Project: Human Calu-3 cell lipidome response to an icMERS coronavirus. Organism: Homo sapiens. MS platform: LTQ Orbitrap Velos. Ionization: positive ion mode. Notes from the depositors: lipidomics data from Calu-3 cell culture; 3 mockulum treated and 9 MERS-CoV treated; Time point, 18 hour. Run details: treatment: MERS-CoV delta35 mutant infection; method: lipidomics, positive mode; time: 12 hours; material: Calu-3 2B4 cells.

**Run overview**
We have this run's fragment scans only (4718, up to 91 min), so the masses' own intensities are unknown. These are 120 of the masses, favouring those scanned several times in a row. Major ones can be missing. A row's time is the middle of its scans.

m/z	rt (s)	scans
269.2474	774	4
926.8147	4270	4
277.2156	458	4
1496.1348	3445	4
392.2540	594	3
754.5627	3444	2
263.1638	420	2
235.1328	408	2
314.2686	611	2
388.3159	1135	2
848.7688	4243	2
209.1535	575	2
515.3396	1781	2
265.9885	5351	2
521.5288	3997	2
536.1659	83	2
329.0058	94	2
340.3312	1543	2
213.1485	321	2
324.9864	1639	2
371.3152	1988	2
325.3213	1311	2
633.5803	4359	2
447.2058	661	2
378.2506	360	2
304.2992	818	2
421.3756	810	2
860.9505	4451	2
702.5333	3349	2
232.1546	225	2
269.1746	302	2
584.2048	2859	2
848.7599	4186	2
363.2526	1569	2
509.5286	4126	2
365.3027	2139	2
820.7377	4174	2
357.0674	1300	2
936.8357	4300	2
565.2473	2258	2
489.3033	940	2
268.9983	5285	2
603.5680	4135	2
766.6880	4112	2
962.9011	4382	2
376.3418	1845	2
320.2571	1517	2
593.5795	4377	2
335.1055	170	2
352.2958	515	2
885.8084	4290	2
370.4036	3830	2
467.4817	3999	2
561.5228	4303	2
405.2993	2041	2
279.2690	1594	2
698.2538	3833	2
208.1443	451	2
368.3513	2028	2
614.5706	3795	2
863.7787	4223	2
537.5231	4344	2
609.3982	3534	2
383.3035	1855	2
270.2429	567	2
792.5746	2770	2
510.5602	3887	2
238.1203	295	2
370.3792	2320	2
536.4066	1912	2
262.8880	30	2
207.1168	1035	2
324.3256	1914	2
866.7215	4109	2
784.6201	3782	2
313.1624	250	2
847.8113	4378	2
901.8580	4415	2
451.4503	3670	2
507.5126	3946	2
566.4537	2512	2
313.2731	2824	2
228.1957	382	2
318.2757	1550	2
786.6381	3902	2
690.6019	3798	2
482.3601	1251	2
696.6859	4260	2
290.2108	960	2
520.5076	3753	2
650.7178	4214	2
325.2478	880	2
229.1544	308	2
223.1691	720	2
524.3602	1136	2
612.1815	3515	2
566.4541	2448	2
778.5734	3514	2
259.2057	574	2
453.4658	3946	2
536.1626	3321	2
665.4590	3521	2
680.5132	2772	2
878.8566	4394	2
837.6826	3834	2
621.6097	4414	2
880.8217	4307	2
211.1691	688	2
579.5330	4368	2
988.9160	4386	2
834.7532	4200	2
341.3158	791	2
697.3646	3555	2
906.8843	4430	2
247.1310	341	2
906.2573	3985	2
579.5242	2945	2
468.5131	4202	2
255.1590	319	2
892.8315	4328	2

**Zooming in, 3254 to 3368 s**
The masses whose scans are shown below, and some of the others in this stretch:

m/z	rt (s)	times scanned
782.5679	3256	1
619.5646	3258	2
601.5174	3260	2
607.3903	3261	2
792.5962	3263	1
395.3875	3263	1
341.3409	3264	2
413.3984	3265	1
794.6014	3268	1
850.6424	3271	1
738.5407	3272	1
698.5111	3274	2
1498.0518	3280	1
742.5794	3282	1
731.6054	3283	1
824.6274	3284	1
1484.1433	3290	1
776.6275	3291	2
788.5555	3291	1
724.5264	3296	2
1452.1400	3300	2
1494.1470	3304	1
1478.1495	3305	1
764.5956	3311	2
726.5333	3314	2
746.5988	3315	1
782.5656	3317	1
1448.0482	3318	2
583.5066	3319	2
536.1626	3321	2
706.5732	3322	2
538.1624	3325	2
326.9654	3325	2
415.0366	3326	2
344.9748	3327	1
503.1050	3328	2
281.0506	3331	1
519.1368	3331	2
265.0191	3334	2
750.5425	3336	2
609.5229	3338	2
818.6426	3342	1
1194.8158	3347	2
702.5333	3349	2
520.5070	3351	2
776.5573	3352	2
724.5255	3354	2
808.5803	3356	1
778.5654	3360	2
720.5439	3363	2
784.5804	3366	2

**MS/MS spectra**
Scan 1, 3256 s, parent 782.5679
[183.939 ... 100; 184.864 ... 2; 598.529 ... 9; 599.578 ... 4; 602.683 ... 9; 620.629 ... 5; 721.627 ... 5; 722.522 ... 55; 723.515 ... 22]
Best ion formula, uncertain: C44H81NO8P+. A better scan would help confirm this.

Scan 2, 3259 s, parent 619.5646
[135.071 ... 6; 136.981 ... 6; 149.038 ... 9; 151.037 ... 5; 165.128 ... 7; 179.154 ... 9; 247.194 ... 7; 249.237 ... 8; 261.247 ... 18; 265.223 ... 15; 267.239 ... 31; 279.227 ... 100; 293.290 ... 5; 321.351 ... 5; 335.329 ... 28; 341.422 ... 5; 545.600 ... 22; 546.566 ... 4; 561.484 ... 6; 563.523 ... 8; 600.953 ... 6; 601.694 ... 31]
The ion is C40H75O4+. A better scan would help confirm this.

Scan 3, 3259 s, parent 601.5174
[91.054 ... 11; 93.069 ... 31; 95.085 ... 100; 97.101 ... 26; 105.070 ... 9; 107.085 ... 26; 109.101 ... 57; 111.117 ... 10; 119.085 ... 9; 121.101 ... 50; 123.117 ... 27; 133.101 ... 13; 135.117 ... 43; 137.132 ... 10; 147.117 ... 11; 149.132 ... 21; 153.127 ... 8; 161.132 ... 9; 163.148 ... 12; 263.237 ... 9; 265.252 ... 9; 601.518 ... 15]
Likely formula C39H70O5 ([M+H-H2O]+, ion C39H69O4+). Estimated probability 0.83.
Assigned peaks:
  91.054 C7H7+
  93.069 C7H9+
  95.085 C7H11+
  97.101 C7H13+
  105.070 C8H9+
  107.085 C8H11+
  109.101 C8H13+
  111.117 C8H15+
  119.085 C9H11+
  121.101 C9H13+
  123.117 C9H15+
  133.101 C10H13+
  135.117 C10H15+
  137.132 C10H17+
  147.117 C11H15+
  149.132 C11H17+
  153.127 C10H17O+
  161.132 C12H17+
  163.148 C12H19+
  263.237 C18H31O+
  265.252 C18H33O+
  601.518 precursor

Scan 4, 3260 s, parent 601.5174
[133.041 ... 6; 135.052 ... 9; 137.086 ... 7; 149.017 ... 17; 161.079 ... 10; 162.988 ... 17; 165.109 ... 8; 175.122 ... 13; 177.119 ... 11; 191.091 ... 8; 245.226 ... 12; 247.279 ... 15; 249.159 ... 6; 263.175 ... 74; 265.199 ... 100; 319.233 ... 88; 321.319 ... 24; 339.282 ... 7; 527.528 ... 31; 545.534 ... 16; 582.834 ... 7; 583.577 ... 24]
Best ion formula, uncertain: C39H69O4+. A better scan would help confirm this. Some main peaks are unassigned, so the spectrum may be mixed.

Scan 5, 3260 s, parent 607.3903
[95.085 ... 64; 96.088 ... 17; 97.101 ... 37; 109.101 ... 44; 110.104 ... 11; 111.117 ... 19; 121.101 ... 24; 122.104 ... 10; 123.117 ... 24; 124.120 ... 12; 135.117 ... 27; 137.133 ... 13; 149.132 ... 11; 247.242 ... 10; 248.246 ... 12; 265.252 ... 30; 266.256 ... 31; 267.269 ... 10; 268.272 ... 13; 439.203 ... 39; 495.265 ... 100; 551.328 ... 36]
Likely formula C38H55O4P ([M+H]+, ion C38H56O4P+). Estimated probability 0.79.
Chance of each structure for C38H55O4P [M+H]+:
  CC(C)(C)c1ccc(OP(=O)(Oc2ccc(C(C)(C)C)cc2C(C)(C)C)Oc2ccc(C(C)(C)C)cc2C(C)(C)C)cc1 (in silico) 0.15
  (2-tert-butylphenyl) bis(2,4-ditert-butylphenyl) phosphate, CC(C)(C)c1ccc(OP(=O)(Oc2ccccc2C(C)(C)C)Oc2ccc(C(C)(C)C)cc2C(C)(C)C)c(C(C)(C)C)c1 0.06
  something else 0.79
Assigned peaks:
  95.085 C7H11+
  97.101 C7H13+
  109.101 C8H13+
  111.117 C8H15+
  121.101 C9H13+
  123.117 C9H15+
  135.117 C10H15+
  137.133 C10H17+
  149.132 C11H17+
  247.242 C18H31+
  265.252 C18H33O+
  267.269 C18H35O+
  439.203 C26H32O4P+
  495.265 C30H40O4P+
  551.328 C34H48O4P+ (C4H8 lost)

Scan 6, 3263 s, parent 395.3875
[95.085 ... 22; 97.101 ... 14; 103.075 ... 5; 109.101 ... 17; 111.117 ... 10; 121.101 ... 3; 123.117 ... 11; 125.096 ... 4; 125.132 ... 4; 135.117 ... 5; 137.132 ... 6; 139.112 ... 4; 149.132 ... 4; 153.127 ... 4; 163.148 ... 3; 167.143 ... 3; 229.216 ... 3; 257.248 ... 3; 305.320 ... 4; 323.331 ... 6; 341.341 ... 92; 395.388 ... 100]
Best ion formula, uncertain: C26H51O2+. Estimated probability 0.89.
Assigned peaks:
  95.085 C7H11+
  97.101 C7H13+
  103.075 C5H11O2+
  109.101 C8H13+
  111.117 C8H15+
  123.117 C9H15+
  125.132 C9H17+
  135.117 C10H15+
  137.132 C10H17+
  139.112 C9H15O+
  149.132 C11H17+
  153.127 C10H17O+
  305.320 C22H41+ (C4H10O2 lost)
  323.331 C22H43O+ (C4H8O lost)
  341.341 C22H45O2+ (C4H6 lost)
  395.388 precursor

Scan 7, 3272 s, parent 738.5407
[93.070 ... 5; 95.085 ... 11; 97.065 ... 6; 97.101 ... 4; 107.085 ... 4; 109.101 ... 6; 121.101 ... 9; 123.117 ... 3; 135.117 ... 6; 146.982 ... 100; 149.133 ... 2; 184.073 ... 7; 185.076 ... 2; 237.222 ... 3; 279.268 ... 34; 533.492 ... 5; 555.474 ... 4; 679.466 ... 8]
Likely formula C40H78NO7P ([M+Na]+, ion C40H78NNaO7P+). Estimated probability 0.94. Likely class: Glycerophospholipids.
Assigned peaks:
  93.070 C7H9+
  95.085 C7H11+
  97.065 C6H9O+
  97.101 C7H13+
  107.085 C8H11+
  109.101 C8H13+
  121.101 C9H13+
  135.117 C10H15+
  146.982 C2H5NaO4P+
  279.268 C19H35O+
  679.466 C37H69NaO7P+ (C3H9N lost)

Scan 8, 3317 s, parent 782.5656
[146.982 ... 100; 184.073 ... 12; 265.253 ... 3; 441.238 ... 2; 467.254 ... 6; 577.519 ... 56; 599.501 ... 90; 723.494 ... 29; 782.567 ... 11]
Lipid PC 34:1 (C42H82NO8P, [M+Na]+); chains and positions are not fixed. Estimated probability 0.97.
Assigned peaks:
  146.982 C2H5NaO4P+
  467.254 C23H41NaO6P+
  723.494 C39H73NaO8P+ (C3H9N lost)
  782.567 precursor

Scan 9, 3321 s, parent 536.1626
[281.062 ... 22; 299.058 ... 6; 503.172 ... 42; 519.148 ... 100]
Likely siloxane background ion. A better scan would help confirm this. Estimated probability 0.93.

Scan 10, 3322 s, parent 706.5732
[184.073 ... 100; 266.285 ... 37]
Likely the lipid PC O-31:0 (C39H80NO7P, [M+H]+). Estimated probability 0.72.
Assigned peaks:
  184.073 C5H15NO4P+
  266.285 C18H36N+

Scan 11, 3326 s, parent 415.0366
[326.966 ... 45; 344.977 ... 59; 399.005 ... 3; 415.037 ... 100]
Likely inorganic or metal-containing ion. Estimated probability 0.80.

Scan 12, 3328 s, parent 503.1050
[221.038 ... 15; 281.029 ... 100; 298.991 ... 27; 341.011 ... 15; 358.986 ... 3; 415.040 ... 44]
Likely siloxane background ion. A better scan would help confirm this. Estimated probability 0.86.

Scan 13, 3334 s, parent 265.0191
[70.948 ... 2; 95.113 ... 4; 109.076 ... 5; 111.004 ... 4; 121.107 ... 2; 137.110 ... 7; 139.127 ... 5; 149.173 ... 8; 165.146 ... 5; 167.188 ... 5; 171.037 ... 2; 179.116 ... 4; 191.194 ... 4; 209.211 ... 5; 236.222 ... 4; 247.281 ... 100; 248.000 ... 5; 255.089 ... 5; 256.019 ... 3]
Likely inorganic or metal-containing ion. A better scan would help confirm this. Estimated probability 0.78.

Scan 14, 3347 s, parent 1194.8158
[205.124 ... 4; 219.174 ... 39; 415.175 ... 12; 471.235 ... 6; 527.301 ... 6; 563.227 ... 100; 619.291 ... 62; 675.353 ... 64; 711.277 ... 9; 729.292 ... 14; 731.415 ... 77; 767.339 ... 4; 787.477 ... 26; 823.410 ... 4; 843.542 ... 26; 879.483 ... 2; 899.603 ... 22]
Best ion formula, uncertain: C73H112NO12+. Estimated probability 0.35.
Assigned peaks:
  219.174 C15H23O+
  415.175 C23H27O7+
  675.353 C40H51O9+
  729.292 C41H45O12+
  731.415 C44H59O9+
  787.477 C48H67O9+
  843.542 C52H75O9+
  899.603 C56H83O9+

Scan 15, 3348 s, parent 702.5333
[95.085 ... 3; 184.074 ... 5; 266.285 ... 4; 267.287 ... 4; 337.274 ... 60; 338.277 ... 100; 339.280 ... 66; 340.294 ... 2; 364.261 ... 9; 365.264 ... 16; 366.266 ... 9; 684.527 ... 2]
Best ion formula, uncertain: C39H75NO7P+. Estimated probability 0.86. Likely class: Glycerophospholipids. What was isolated is the M+2 isotope of that ion.

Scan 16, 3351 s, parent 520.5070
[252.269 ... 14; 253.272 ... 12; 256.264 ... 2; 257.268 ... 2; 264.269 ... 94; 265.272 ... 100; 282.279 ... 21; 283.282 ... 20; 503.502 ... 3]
The fragments point to ceramide: Cer 18:1;O2/16:0, C34H67NO3, [M+H-H2O]+.
Assigned peaks:
  252.269 C17H34N+
  264.269 C18H34N+
  282.279 C18H36NO+

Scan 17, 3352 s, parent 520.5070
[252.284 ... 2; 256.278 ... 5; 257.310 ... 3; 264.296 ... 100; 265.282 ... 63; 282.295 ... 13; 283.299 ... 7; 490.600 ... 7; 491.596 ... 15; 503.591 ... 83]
The ion is C34H66NO2+. A better scan would help confirm this. Some main peaks are unassigned, so the spectrum may be mixed.

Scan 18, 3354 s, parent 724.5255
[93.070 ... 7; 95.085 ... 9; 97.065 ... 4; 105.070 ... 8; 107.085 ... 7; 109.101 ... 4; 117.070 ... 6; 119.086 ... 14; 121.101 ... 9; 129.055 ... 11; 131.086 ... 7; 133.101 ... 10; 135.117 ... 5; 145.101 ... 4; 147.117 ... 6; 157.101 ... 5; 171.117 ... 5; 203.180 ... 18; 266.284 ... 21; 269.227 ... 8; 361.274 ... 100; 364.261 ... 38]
The ion is C41H75NO7P+. Estimated probability 1.00.
Assigned peaks:
  93.070 C7H9+
  95.085 C7H11+
  105.070 C8H9+
  107.085 C8H11+
  109.101 C8H13+
  117.070 C9H9+
  119.086 C9H11+
  121.101 C9H13+
  129.055 C6H9O3+
  131.086 C10H11+
  133.101 C10H13+
  135.117 C10H15+
  145.101 C11H13+
  147.117 C11H15+
  157.101 C12H13+
  171.117 C13H15+
  203.180 C15H23+
  266.284 C18H36N+
  269.227 C20H29+
  361.274 C23H37O3+
  364.261 C18H39NO4P+

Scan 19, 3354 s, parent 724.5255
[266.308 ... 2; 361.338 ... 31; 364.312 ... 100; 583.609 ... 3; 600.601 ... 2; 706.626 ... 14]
Likely the lipid PE 36:3 (C41H76NO8P, [M+H-H2O]+). A better scan would help confirm this. Estimated probability 0.75.

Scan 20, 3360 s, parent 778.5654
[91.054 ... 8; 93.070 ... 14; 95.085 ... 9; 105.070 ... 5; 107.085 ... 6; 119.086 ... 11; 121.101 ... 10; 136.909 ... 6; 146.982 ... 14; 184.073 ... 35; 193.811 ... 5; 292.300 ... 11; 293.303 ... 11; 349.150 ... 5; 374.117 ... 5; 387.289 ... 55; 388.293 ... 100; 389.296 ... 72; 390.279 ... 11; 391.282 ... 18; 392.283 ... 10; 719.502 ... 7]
Best ion formula, uncertain: C45H79NO7P+. What was isolated is the M+2 isotope of that ion. Estimated probability 0.68.

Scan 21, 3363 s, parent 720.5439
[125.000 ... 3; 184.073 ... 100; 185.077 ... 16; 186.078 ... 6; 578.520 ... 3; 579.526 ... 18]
Best ion formula, uncertain: C39H77NO8P+. What was isolated is the M+2 isotope of that ion. Estimated probability 0.70.

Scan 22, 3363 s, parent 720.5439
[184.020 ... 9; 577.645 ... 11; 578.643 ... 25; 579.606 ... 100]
Best ion formula, uncertain: C39H77NO8P+. What was isolated is the M+2 isotope of that ion.

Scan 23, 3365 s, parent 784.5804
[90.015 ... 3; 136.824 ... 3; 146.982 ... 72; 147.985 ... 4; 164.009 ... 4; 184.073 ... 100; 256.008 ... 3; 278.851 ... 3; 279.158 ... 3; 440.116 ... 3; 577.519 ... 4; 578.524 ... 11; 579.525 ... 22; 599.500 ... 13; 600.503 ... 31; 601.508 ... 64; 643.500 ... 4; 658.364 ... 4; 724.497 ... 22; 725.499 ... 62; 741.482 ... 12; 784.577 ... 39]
Likely formula C44H82NO8P ([M+H]+, ion C44H83NO8P+). A better scan would help confirm this. Estimated probability 0.72.
Assigned peaks:
  184.073 C5H15NO4P+
  601.508 C38H67NO4+•
  784.577 precursor

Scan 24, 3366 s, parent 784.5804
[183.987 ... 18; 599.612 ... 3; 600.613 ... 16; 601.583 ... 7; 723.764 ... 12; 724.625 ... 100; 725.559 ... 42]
Best ion formula, uncertain: C44H83NO8P+. A better scan would help confirm this. Some main peaks are unassigned, so the spectrum may be mixed.

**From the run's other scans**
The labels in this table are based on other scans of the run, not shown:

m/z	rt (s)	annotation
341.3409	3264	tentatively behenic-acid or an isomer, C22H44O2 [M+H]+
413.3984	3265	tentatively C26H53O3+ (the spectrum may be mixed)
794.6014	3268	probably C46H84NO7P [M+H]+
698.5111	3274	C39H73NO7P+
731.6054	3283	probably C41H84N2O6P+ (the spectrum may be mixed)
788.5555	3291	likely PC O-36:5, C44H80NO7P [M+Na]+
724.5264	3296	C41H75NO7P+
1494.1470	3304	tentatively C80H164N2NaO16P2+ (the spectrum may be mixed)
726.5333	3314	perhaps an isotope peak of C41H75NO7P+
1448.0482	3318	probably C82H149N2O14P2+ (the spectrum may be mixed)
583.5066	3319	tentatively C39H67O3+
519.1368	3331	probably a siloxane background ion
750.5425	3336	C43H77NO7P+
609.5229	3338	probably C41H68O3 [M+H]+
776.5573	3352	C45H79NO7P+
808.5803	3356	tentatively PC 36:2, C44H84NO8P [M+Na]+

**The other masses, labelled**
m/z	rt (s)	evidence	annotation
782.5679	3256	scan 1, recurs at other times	tentatively C44H81NO8P+ (perhaps background, or a peak's tail)
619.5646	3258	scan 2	probably C40H75O4+
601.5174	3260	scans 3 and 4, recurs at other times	probably C39H70O5 [M+H-H2O]+ (perhaps background, or a peak's tail)
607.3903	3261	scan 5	probably C38H55O4P [M+H]+
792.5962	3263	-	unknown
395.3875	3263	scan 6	tentatively C26H51O2+
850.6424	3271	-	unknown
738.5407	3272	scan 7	probably C40H78NO7P [M+Na]+
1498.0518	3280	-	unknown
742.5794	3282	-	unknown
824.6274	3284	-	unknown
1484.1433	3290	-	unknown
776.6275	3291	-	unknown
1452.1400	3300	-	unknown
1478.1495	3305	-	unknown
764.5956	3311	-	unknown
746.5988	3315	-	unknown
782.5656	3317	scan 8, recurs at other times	PC 34:1, C42H82NO8P [M+Na]+ (perhaps background, or a peak's tail)
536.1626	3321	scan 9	probably a siloxane background ion
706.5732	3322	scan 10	likely PC O-31:0, C39H80NO7P [M+H]+
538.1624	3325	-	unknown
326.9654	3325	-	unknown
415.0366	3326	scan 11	probably an inorganic or metal-containing ion
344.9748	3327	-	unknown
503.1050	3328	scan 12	probably a siloxane background ion
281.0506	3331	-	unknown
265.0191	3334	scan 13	probably an inorganic or metal-containing ion
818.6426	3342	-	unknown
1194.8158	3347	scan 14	tentatively C73H112NO12+
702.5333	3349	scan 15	perhaps an isotope peak of C39H75NO7P+
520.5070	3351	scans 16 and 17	Cer 18:1;O2/16:0, C34H67NO3 [M+H-H2O]+
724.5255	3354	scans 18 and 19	likely PE 36:3, C41H76NO8P [M+H-H2O]+
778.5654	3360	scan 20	perhaps an isotope peak of C45H79NO7P+
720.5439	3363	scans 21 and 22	perhaps an isotope peak of C39H77NO8P+
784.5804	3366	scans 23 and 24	probably C44H82NO8P [M+H]+